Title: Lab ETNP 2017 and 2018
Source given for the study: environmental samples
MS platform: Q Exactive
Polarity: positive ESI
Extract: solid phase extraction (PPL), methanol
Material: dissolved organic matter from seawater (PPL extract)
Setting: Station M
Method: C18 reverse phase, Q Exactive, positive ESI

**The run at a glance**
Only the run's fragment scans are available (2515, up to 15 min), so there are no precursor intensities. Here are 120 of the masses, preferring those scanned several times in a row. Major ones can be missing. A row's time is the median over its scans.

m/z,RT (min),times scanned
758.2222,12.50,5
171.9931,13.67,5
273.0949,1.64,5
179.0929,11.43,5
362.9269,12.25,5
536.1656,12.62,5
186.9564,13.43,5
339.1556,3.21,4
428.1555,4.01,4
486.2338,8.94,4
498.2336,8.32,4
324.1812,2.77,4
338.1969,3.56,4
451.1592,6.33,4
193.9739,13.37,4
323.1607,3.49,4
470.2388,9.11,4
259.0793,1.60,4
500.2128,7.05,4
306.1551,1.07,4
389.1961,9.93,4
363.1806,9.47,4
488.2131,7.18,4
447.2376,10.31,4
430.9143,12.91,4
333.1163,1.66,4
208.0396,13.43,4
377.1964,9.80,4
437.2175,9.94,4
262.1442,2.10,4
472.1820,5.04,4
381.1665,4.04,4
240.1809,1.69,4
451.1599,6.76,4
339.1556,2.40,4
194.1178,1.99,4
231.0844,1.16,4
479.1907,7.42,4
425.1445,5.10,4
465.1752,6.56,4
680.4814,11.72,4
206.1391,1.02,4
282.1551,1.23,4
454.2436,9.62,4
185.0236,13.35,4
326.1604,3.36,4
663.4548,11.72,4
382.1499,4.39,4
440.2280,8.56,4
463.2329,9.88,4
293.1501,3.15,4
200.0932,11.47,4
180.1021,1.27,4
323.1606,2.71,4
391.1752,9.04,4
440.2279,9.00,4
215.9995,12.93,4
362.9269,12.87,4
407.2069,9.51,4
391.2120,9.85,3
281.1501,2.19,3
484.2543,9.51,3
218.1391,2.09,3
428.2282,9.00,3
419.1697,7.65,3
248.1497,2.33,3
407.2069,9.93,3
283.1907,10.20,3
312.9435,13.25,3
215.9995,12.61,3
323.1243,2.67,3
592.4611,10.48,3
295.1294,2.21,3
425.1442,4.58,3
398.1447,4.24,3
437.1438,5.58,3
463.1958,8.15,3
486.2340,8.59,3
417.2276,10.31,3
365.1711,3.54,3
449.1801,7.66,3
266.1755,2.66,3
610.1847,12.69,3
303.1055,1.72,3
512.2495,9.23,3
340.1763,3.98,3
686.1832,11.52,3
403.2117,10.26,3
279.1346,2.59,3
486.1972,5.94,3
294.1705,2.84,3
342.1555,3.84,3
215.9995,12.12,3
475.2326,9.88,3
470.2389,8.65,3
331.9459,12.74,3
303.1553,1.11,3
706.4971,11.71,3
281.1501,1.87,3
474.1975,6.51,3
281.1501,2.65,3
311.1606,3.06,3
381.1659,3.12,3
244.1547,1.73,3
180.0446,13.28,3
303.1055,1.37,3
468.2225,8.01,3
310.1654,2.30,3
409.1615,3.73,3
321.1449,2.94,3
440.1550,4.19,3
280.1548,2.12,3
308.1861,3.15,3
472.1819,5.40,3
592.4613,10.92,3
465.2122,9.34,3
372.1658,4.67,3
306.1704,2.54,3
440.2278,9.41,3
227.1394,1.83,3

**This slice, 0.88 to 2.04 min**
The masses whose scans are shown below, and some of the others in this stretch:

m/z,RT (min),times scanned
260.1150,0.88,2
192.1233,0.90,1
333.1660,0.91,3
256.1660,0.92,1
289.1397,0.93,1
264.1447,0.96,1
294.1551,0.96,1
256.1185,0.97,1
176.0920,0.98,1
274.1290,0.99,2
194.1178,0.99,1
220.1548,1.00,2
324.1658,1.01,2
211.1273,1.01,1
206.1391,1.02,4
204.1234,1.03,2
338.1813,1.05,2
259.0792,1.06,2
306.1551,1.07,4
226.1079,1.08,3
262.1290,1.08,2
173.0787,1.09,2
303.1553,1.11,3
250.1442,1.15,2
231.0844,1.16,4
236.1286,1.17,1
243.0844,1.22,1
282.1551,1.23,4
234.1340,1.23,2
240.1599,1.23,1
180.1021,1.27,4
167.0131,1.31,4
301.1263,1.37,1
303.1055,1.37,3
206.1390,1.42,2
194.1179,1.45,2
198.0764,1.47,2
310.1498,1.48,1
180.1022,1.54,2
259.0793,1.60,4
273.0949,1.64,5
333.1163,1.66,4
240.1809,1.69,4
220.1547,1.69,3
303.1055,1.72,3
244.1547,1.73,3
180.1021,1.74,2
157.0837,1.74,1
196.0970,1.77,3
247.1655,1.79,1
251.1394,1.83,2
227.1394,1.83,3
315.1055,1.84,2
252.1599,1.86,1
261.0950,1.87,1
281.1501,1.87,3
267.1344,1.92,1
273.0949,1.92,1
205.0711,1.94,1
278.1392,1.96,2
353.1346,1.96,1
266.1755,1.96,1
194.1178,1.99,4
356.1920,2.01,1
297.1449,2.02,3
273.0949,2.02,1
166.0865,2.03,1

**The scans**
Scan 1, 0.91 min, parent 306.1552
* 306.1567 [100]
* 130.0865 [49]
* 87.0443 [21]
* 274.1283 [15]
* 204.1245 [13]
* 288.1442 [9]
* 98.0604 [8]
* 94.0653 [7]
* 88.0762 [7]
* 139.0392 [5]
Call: Ion formula C13H24NO7+; adduct and structure open. (p = 1.00).
Peak assignments:
m/z 87.0443 C4H7O2+
m/z 88.0762 C4H10NO+
m/z 94.0653 C6H8N+
m/z 98.0604 C5H8NO+
m/z 130.0865 C6H12NO2+
m/z 139.0392 C7H7O3+
m/z 274.1283 C12H20NO6+ (loss of CH4O)
m/z 288.1442 C13H22NO6+ (loss of H2O)
m/z 306.1567 C13H24NO7+ (precursor)

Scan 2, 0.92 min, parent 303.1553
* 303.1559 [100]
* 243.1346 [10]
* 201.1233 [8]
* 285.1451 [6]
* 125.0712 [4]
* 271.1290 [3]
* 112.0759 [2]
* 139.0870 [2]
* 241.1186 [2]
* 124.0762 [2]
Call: C13H23N2O6+; most likely C13H22N2O6 as [M+H]+. No structure assigned. (p = 0.84).
Peak assignments:
m/z 112.0759 C6H10NO+
m/z 124.0762 C7H10NO+
m/z 125.0712 C6H9N2O+
m/z 139.0870 C7H11N2O+
m/z 201.1233 C9H17N2O3+
m/z 241.1186 C11H17N2O4+ (loss of C2H6O2)
m/z 243.1346 C11H19N2O4+ (loss of C2H4O2)
m/z 271.1290 C12H19N2O5+ (loss of CH4O)
m/z 285.1451 C13H21N2O5+ (loss of H2O)
m/z 303.1559 C13H23N2O6+ (precursor)

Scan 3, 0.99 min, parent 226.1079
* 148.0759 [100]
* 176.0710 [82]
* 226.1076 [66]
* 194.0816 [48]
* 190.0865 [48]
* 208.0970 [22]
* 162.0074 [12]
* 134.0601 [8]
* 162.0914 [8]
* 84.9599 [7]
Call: Ion formula C11H16NO4+; adduct and structure open. (p = 1.00).
Peak assignments:
m/z 134.0601 C8H8NO+ (loss of C3H8O3)
m/z 148.0759 C9H10NO+ (loss of C2H6O3)
m/z 162.0914 C10H12NO+ (loss of CH2O2 + H2O)
m/z 176.0710 C10H10NO2+
m/z 190.0865 C11H12NO2+ (loss of 2 H2O)
m/z 194.0816 C10H12NO3+ (loss of CH4O)
m/z 208.0970 C11H14NO3+ (loss of H2O)
m/z 226.1076 C11H16NO4+ (precursor)

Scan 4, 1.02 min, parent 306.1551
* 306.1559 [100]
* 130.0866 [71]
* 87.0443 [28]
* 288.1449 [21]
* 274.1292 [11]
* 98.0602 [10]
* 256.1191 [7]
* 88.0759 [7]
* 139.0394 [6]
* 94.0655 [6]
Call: Ion formula C13H24NO7+; adduct and structure open. (p = 1.00).
Peak assignments:
m/z 87.0443 C4H7O2+
m/z 88.0759 C4H10NO+
m/z 94.0655 C6H8N+
m/z 98.0602 C5H8NO+
m/z 130.0866 C6H12NO2+
m/z 139.0394 C7H7O3+
m/z 256.1191 C12H18NO5+
m/z 274.1292 C12H20NO6+ (loss of CH4O)
m/z 288.1449 C13H22NO6+ (loss of H2O)
m/z 306.1559 C13H24NO7+ (precursor)

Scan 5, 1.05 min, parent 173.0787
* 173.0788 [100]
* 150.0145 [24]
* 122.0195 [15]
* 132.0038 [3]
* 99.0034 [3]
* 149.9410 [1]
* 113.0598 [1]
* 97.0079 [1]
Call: Ion formula probably C6H14NaO4+. A better scan would help confirm this.

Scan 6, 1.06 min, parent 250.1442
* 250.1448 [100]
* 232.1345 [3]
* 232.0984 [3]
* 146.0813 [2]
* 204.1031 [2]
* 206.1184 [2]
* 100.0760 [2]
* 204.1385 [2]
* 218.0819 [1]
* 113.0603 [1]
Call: Ion formula C14H20NO3+; adduct and structure open. (p = 0.98).
Peak assignments:
m/z 100.0760 C5H10NO+
m/z 113.0603 C6H9O2+
m/z 146.0813 C6H12NO3+
m/z 204.1031 C12H14NO2+ (loss of C2H6O)
m/z 204.1385 C13H18NO+ (loss of CH2O2)
m/z 206.1184 C12H16NO2+ (loss of C2H4O)
m/z 232.1345 C14H18NO2+ (loss of H2O)
m/z 250.1448 C14H20NO3+ (precursor)

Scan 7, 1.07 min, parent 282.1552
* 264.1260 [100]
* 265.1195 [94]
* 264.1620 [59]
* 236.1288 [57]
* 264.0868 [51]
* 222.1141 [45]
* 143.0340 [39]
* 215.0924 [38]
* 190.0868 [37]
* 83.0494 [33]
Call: Ion formula probably C11H24NO7+. Another ion of the same compound would help confirm this.

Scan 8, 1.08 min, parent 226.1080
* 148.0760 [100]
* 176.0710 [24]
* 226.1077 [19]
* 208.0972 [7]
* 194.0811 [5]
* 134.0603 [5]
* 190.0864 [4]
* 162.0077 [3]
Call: C11H16NO4+; most likely C11H15NO4 as [M+H]+. No structure assigned. (p = 0.98).
Peak assignments:
m/z 134.0603 C8H8NO+ (loss of C3H8O3)
m/z 148.0760 C9H10NO+ (loss of C2H6O3)
m/z 176.0710 C10H10NO2+
m/z 194.0811 C10H12NO3+ (loss of CH4O)
m/z 208.0972 C11H14NO3+ (loss of H2O)
m/z 226.1077 C11H16NO4+ (precursor)

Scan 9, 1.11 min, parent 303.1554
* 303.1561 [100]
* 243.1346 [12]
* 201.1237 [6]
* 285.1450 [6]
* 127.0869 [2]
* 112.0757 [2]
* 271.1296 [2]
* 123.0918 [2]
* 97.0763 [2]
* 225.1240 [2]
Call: C13H23N2O6+; most likely C13H22N2O6 as [M+H]+. No structure assigned. (p = 0.87).
Peak assignments:
m/z 97.0763 C5H9N2+
m/z 112.0757 C6H10NO+
m/z 123.0918 C7H11N2+
m/z 127.0869 C6H11N2O+
m/z 201.1237 C9H17N2O3+
m/z 225.1240 C11H17N2O3+ (loss of C2H6O3)
m/z 243.1346 C11H19N2O4+ (loss of C2H4O2)
m/z 271.1296 C12H19N2O5+ (loss of CH4O)
m/z 285.1450 C13H21N2O5+ (loss of H2O)
m/z 303.1561 C13H23N2O6+ (precursor)

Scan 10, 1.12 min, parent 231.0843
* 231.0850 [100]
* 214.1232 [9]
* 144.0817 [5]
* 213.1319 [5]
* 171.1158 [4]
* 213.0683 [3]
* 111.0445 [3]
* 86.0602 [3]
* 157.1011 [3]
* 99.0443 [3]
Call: Low-mass fragments fit 157.1011 C12H13+, 86.0602 C4H8NO+.

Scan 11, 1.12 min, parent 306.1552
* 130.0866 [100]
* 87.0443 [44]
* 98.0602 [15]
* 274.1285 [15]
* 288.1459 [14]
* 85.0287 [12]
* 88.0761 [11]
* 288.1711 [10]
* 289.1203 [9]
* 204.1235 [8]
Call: Ion formula C13H24NO7+; adduct and structure open. (p = 1.00).
Peak assignments:
m/z 85.0287 C4H5O2+
m/z 87.0443 C4H7O2+
m/z 88.0761 C4H10NO+
m/z 98.0602 C5H8NO+
m/z 130.0866 C6H12NO2+
m/z 204.1235 C9H18NO4+
m/z 274.1285 C12H20NO6+ (loss of CH4O)

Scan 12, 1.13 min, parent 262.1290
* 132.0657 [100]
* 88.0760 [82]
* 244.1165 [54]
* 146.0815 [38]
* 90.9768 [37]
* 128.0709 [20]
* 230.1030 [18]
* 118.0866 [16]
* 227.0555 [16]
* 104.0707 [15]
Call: C11H20NO6+; most likely C11H19NO6 as [M+H]+. No structure assigned. (p = 0.83).
Peak assignments:
m/z 88.0760 C4H10NO+
m/z 104.0707 C4H10NO2+
m/z 118.0866 C5H12NO2+
m/z 128.0709 C6H10NO2+
m/z 132.0657 C5H10NO3+
m/z 146.0815 C6H12NO3+
m/z 230.1030 C10H16NO5+ (loss of CH4O)

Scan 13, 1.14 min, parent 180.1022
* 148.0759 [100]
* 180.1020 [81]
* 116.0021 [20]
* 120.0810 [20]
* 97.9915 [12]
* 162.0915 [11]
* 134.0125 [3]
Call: C10H14NO2+; most likely C10H13NO2 as [M+H]+. No structure assigned. (p = 0.75).
Peak assignments:
m/z 120.0810 C8H10N+ (loss of C2H4O2)
m/z 148.0759 C9H10NO+ (loss of CH4O)
m/z 162.0915 C10H12NO+ (loss of H2O)
m/z 180.1020 C10H14NO2+ (precursor)

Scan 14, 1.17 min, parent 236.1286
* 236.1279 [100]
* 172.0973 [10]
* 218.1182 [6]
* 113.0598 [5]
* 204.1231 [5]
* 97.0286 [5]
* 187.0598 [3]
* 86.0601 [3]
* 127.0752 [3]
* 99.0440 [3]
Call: Ion formula C13H18NO3+; adduct and structure open. (p = 0.97).
Peak assignments:
m/z 86.0601 C4H8NO+
m/z 97.0286 C5H5O2+
m/z 99.0440 C5H7O2+
m/z 113.0598 C6H9O2+
m/z 127.0752 C7H11O2+
m/z 172.0973 C8H14NO3+ (loss of C5H4)
m/z 218.1182 C13H16NO2+ (loss of H2O)
m/z 236.1279 C13H18NO3+ (precursor)

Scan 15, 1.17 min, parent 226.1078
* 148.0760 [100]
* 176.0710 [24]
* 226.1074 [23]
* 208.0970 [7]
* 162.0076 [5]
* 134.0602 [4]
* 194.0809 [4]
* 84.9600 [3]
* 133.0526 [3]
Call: Ion formula C11H16NO4+; adduct and structure open. (p = 1.00).
Peak assignments:
m/z 134.0602 C8H8NO+ (loss of C3H8O3)
m/z 148.0760 C9H10NO+ (loss of C2H6O3)
m/z 176.0710 C10H10NO2+
m/z 208.0970 C11H14NO3+ (loss of H2O)
m/z 226.1074 C11H16NO4+ (precursor)

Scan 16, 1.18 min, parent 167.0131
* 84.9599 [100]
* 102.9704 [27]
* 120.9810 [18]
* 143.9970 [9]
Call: Reads as inorganic or metal-containing ion. (p = 0.80)

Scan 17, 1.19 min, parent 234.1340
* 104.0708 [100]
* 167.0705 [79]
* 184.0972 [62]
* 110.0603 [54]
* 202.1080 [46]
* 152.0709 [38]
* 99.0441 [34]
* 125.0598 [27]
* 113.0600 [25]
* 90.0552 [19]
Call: Ion formula C10H20NO5+; adduct and structure open. (p = 1.00).
Peak assignments:
m/z 90.0552 C3H8NO2+
m/z 99.0441 C5H7O2+
m/z 104.0708 C4H10NO2+
m/z 110.0603 C6H8NO+
m/z 113.0600 C6H9O2+
m/z 125.0598 C7H9O2+
m/z 152.0709 C8H10NO2+
m/z 167.0705 C9H11O3+
m/z 184.0972 C9H14NO3+
m/z 202.1080 C9H16NO4+ (loss of CH4O)

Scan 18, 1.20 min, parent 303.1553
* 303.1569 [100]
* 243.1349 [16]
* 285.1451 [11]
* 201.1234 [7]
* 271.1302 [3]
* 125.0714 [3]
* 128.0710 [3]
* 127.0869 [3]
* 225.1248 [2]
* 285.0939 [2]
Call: C13H23N2O6+; most likely C13H22N2O6 as [M+H]+. No structure assigned. (p = 0.85).
Peak assignments:
m/z 125.0714 C6H9N2O+
m/z 127.0869 C6H11N2O+
m/z 128.0710 C6H10NO2+
m/z 201.1234 C9H17N2O3+
m/z 243.1349 C11H19N2O4+ (loss of C2H4O2)
m/z 271.1302 C12H19N2O5+ (loss of CH4O)
m/z 285.1451 C13H21N2O5+ (loss of H2O)
m/z 303.1569 C13H23N2O6+ (precursor)

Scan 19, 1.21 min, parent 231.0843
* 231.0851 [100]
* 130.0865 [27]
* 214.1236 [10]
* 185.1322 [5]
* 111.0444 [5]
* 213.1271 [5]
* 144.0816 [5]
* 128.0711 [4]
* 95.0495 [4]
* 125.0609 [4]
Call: Ion formula probably C8H16NaO6+. Another ion of the same compound would help confirm this.

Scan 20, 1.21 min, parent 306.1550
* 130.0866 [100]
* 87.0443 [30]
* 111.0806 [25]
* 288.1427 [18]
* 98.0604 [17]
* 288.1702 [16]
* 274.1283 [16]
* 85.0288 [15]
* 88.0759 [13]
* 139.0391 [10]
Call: Ion formula C13H24NO7+; adduct and structure open. (p = 1.00).
Peak assignments:
m/z 85.0288 C4H5O2+
m/z 87.0443 C4H7O2+
m/z 88.0759 C4H10NO+
m/z 98.0604 C5H8NO+
m/z 111.0806 C7H11O+
m/z 130.0866 C6H12NO2+
m/z 139.0391 C7H7O3+
m/z 274.1283 C12H20NO6+ (loss of CH4O)

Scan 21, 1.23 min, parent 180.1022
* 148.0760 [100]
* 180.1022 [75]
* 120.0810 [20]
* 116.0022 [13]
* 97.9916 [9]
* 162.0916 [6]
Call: C10H14NO2+; most likely C10H13NO2 as [M+H]+. No structure assigned. (p = 0.74).
Peak assignments:
m/z 120.0810 C8H10N+ (loss of C2H4O2)
m/z 148.0760 C9H10NO+ (loss of CH4O)
m/z 162.0916 C10H12NO+ (loss of H2O)
m/z 180.1022 C10H14NO2+ (precursor)

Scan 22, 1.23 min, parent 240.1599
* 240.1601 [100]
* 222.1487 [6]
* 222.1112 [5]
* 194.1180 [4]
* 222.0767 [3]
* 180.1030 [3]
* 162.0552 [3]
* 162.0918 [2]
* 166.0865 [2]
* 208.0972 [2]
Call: Ion formula C13H22NO3+; adduct and structure open. (p = 0.90).
Peak assignments:
m/z 162.0918 C10H12NO+
m/z 166.0865 C9H12NO2+ (loss of C4H10O)
m/z 180.1030 C10H14NO2+ (loss of C3H8O)
m/z 194.1180 C11H16NO2+ (loss of C2H6O)
m/z 222.1487 C13H20NO2+ (loss of H2O)
m/z 240.1601 C13H22NO3+ (precursor)

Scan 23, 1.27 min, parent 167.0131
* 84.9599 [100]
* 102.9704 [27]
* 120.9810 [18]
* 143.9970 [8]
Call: Reads as inorganic or metal-containing ion. (p = 0.80)

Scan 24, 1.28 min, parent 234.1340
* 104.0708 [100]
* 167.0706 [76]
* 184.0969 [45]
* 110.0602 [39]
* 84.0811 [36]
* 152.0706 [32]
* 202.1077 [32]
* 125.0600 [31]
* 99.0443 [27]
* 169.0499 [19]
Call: Ion formula C10H20NO5+; adduct and structure open. (p = 1.00).
Peak assignments:
m/z 84.0811 C5H10N+
m/z 99.0443 C5H7O2+
m/z 104.0708 C4H10NO2+
m/z 110.0602 C6H8NO+
m/z 125.0600 C7H9O2+
m/z 152.0706 C8H10NO2+
m/z 167.0706 C9H11O3+
m/z 184.0969 C9H14NO3+
m/z 202.1077 C9H16NO4+ (loss of CH4O)

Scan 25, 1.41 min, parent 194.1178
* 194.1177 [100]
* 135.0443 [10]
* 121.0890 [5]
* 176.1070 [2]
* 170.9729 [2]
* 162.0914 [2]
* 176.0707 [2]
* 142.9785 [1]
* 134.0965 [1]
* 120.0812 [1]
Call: C11H16NO2+; most likely C11H15NO2 as [M+H]+. No structure assigned. (p = 0.71).
Peak assignments:
m/z 120.0812 C8H10N+ (loss of C3H6O2)
m/z 121.0890 C8H11N+•
m/z 134.0965 C9H12N+ (loss of C2H4O2)
m/z 135.0443 C8H7O2+ (loss of C3H9N)
m/z 162.0914 C10H12NO+ (loss of CH4O)
m/z 176.1070 C11H14NO+ (loss of H2O)
m/z 194.1177 C11H16NO2+ (precursor)

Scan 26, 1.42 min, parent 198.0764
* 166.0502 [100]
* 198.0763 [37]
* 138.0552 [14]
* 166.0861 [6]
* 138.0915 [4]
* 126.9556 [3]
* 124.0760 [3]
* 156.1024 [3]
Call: C9H12NO4+; most likely C9H11NO4 as [M+H]+. No structure assigned. (p = 0.87).
Peak assignments:
m/z 138.0552 C7H8NO2+ (loss of C2H4O2)
m/z 166.0502 C8H8NO3+ (loss of CH4O)
m/z 198.0763 C9H12NO4+ (precursor)

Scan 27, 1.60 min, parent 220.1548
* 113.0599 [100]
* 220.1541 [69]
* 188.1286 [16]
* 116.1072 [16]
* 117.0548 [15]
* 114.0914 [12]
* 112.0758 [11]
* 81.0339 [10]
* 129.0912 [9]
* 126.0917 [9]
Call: Ion formula C10H22NO4+; adduct and structure open. (p = 0.97).
Peak assignments:
m/z 81.0339 C5H5O+
m/z 112.0758 C6H10NO+
m/z 113.0599 C6H9O2+
m/z 114.0914 C6H12NO+
m/z 116.1072 C6H14NO+
m/z 117.0548 C5H9O3+
m/z 126.0917 C7H12NO+
m/z 129.0912 C7H13O2+ (loss of C3H9NO2)
m/z 188.1286 C9H18NO3+ (loss of CH4O)
m/z 220.1541 C10H22NO4+ (precursor)

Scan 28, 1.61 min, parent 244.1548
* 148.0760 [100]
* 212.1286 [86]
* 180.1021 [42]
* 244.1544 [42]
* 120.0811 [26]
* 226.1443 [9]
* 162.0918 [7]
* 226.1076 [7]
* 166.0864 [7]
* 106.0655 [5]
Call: Ion formula C12H22NO4+; adduct and structure open. (p = 1.00).
Peak assignments:
m/z 106.0655 C7H8N+
m/z 120.0811 C8H10N+
m/z 148.0760 C9H10NO+
m/z 162.0918 C10H12NO+
m/z 166.0864 C9H12NO2+
m/z 180.1021 C10H14NO2+
m/z 212.1286 C11H18NO3+ (loss of CH4O)
m/z 226.1443 C12H20NO3+ (loss of H2O)
m/z 244.1544 C12H22NO4+ (precursor)

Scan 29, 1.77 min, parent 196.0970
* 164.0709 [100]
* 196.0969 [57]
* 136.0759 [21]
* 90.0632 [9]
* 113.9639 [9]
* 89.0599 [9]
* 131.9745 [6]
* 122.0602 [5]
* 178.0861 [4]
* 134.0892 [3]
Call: Ion formula C10H14NO3+; adduct and structure open. (p = 0.99).
Peak assignments:
m/z 89.0599 C4H9O2+
m/z 122.0602 C7H8NO+ (loss of C3H6O2)
m/z 136.0759 C8H10NO+ (loss of C2H4O2)
m/z 164.0709 C9H10NO2+ (loss of CH4O)
m/z 196.0969 C10H14NO3+ (precursor)

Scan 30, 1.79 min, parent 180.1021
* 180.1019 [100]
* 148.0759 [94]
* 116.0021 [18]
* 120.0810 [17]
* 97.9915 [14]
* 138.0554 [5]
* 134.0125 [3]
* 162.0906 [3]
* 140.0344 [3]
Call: C10H14NO2+; most likely C10H13NO2 as [M+H]+. No structure assigned. (p = 0.73).
Peak assignments:
m/z 120.0810 C8H10N+ (loss of C2H4O2)
m/z 138.0554 C7H8NO2+ (loss of C3H6)
m/z 148.0759 C9H10NO+ (loss of CH4O)
m/z 180.1019 C10H14NO2+ (precursor)

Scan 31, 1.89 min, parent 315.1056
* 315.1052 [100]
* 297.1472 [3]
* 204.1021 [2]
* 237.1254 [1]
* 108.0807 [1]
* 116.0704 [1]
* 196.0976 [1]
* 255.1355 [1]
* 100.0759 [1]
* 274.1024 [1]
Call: Ion formula probably C12H20NaO8+. Another ion of the same compound would help confirm this.

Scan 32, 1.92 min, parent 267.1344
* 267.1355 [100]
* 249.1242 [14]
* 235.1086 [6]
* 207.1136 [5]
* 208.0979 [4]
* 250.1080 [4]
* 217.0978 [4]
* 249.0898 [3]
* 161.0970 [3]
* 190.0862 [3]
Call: Ion formula probably C13H19N2O4+. (p = 0.81).
Peak assignments:
m/z 161.0970 C11H13O+
m/z 190.0862 C11H12NO2+ (loss of C2H7NO2)
m/z 207.1136 C11H15N2O2+ (loss of C2H4O2)
m/z 208.0979 C11H14NO3+ (loss of C2H5NO)
m/z 217.0978 C12H13N2O2+
m/z 235.1086 C12H15N2O3+ (loss of CH4O)
m/z 249.1242 C13H17N2O3+ (loss of H2O)
m/z 250.1080 C13H16NO4+ (loss of NH3)
m/z 267.1355 C13H19N2O4+ (precursor)

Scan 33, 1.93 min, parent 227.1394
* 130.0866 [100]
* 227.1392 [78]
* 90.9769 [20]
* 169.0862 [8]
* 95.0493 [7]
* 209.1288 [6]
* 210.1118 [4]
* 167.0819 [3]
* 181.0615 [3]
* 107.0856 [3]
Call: C11H19N2O3+; most likely C11H18N2O3 as [M+H]+. No structure assigned. (p = 0.81).
Peak assignments:
m/z 95.0493 C6H7O+
m/z 130.0866 C6H12NO2+ (loss of C5H7NO)
m/z 169.0862 C9H13O3+ (loss of C2H6N2)
m/z 209.1288 C11H17N2O2+ (loss of H2O)
m/z 227.1392 C11H19N2O3+ (precursor)

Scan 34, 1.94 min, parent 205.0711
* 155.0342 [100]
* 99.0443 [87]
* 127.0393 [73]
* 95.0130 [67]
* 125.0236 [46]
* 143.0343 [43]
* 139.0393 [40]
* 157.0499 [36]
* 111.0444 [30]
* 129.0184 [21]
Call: Ion formula C8H13O6+; adduct and structure open. (p = 1.00).
Peak assignments:
m/z 95.0130 C5H3O2+
m/z 99.0443 C5H7O2+
m/z 111.0444 C6H7O2+ (loss of C2H6O4)
m/z 125.0236 C6H5O3+
m/z 127.0393 C6H7O3+ (loss of C2H6O3)
m/z 129.0184 C5H5O4+ (loss of C3H8O2)
m/z 139.0393 C7H7O3+
m/z 143.0343 C6H7O4+ (loss of C2H6O2)
m/z 155.0342 C7H7O4+
m/z 157.0499 C7H9O4+ (loss of CH4O2)

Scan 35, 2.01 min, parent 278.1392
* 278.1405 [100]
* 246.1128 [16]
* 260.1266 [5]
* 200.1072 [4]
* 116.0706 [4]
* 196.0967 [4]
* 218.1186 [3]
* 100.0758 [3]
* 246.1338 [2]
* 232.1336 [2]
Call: Ion formula C15H20NO4+; adduct and structure open. (p = 0.98).
Peak assignments:
m/z 100.0758 C5H10NO+
m/z 116.0706 C5H10NO2+
m/z 196.0967 C10H14NO3+ (loss of C5H6O)
m/z 200.1072 C13H14NO+ (loss of C2H6O3)
m/z 218.1186 C13H16NO2+ (loss of C2H4O2)
m/z 232.1336 C14H18NO2+ (loss of CH2O2)
m/z 246.1128 C14H16NO3+ (loss of CH4O)
m/z 278.1405 C15H20NO4+ (precursor)

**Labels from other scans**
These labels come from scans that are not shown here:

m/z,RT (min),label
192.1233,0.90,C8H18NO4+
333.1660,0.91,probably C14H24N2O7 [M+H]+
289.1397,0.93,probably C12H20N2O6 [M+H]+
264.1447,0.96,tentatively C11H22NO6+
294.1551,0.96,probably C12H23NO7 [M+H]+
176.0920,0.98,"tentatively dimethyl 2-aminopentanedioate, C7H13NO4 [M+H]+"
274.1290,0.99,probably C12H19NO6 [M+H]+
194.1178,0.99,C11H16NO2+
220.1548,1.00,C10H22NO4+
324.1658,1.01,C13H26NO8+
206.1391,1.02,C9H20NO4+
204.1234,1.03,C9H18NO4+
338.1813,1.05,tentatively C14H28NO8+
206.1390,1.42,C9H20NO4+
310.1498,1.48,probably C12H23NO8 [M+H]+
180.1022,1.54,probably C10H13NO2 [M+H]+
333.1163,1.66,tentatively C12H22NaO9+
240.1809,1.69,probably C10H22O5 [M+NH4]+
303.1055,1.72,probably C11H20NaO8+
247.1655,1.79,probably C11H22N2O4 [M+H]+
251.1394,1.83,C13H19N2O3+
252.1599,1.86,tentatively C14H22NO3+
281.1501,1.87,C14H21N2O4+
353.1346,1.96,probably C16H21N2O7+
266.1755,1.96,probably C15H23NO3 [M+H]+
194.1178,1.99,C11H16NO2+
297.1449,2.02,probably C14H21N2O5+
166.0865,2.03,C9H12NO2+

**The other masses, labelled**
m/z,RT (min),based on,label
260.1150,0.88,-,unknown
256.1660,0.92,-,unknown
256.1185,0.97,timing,probably [M+H-H2O]+ of the molecule that gives 274.1290 (C12H19NO6)
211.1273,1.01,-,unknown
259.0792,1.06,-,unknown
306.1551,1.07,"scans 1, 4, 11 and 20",C13H24NO7+
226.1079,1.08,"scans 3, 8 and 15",probably C11H15NO4 [M+H]+
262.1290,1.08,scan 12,probably C11H19NO6 [M+H]+
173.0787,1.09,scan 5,tentatively C6H14NaO4+
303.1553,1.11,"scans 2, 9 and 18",probably C13H22N2O6 [M+H]+
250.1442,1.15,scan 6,C14H20NO3+
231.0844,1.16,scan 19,tentatively C8H16NaO6+
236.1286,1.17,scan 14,C13H18NO3+
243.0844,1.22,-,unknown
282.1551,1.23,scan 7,tentatively C11H24NO7+
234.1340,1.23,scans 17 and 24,C10H20NO5+
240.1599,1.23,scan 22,C13H22NO3+
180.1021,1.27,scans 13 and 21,probably C10H13NO2 [M+H]+
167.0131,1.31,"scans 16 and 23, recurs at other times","probably an inorganic or metal-containing ion (perhaps background, or a peak's tail)"
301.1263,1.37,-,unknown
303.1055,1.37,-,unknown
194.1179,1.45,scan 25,probably C11H15NO2 [M+H]+
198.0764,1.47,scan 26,probably C9H11NO4 [M+H]+
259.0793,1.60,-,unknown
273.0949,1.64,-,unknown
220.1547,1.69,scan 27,C10H22NO4+
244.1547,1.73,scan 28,C12H22NO4+
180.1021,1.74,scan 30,probably C10H13NO2 [M+H]+
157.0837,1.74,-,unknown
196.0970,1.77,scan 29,C10H14NO3+
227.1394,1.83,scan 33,probably C11H18N2O3 [M+H]+
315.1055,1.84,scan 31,tentatively C12H20NaO8+
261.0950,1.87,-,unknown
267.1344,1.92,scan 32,tentatively C13H19N2O4+
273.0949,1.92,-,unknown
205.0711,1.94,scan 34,C8H13O6+
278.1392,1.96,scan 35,C15H20NO4+
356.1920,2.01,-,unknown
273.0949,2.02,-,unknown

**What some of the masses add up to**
- At 0.99 min, 2 masses probably come from one molecule, C12H19NO6: 274.1290 [M+H]+ and 256.1185 [M+H-H2O]+.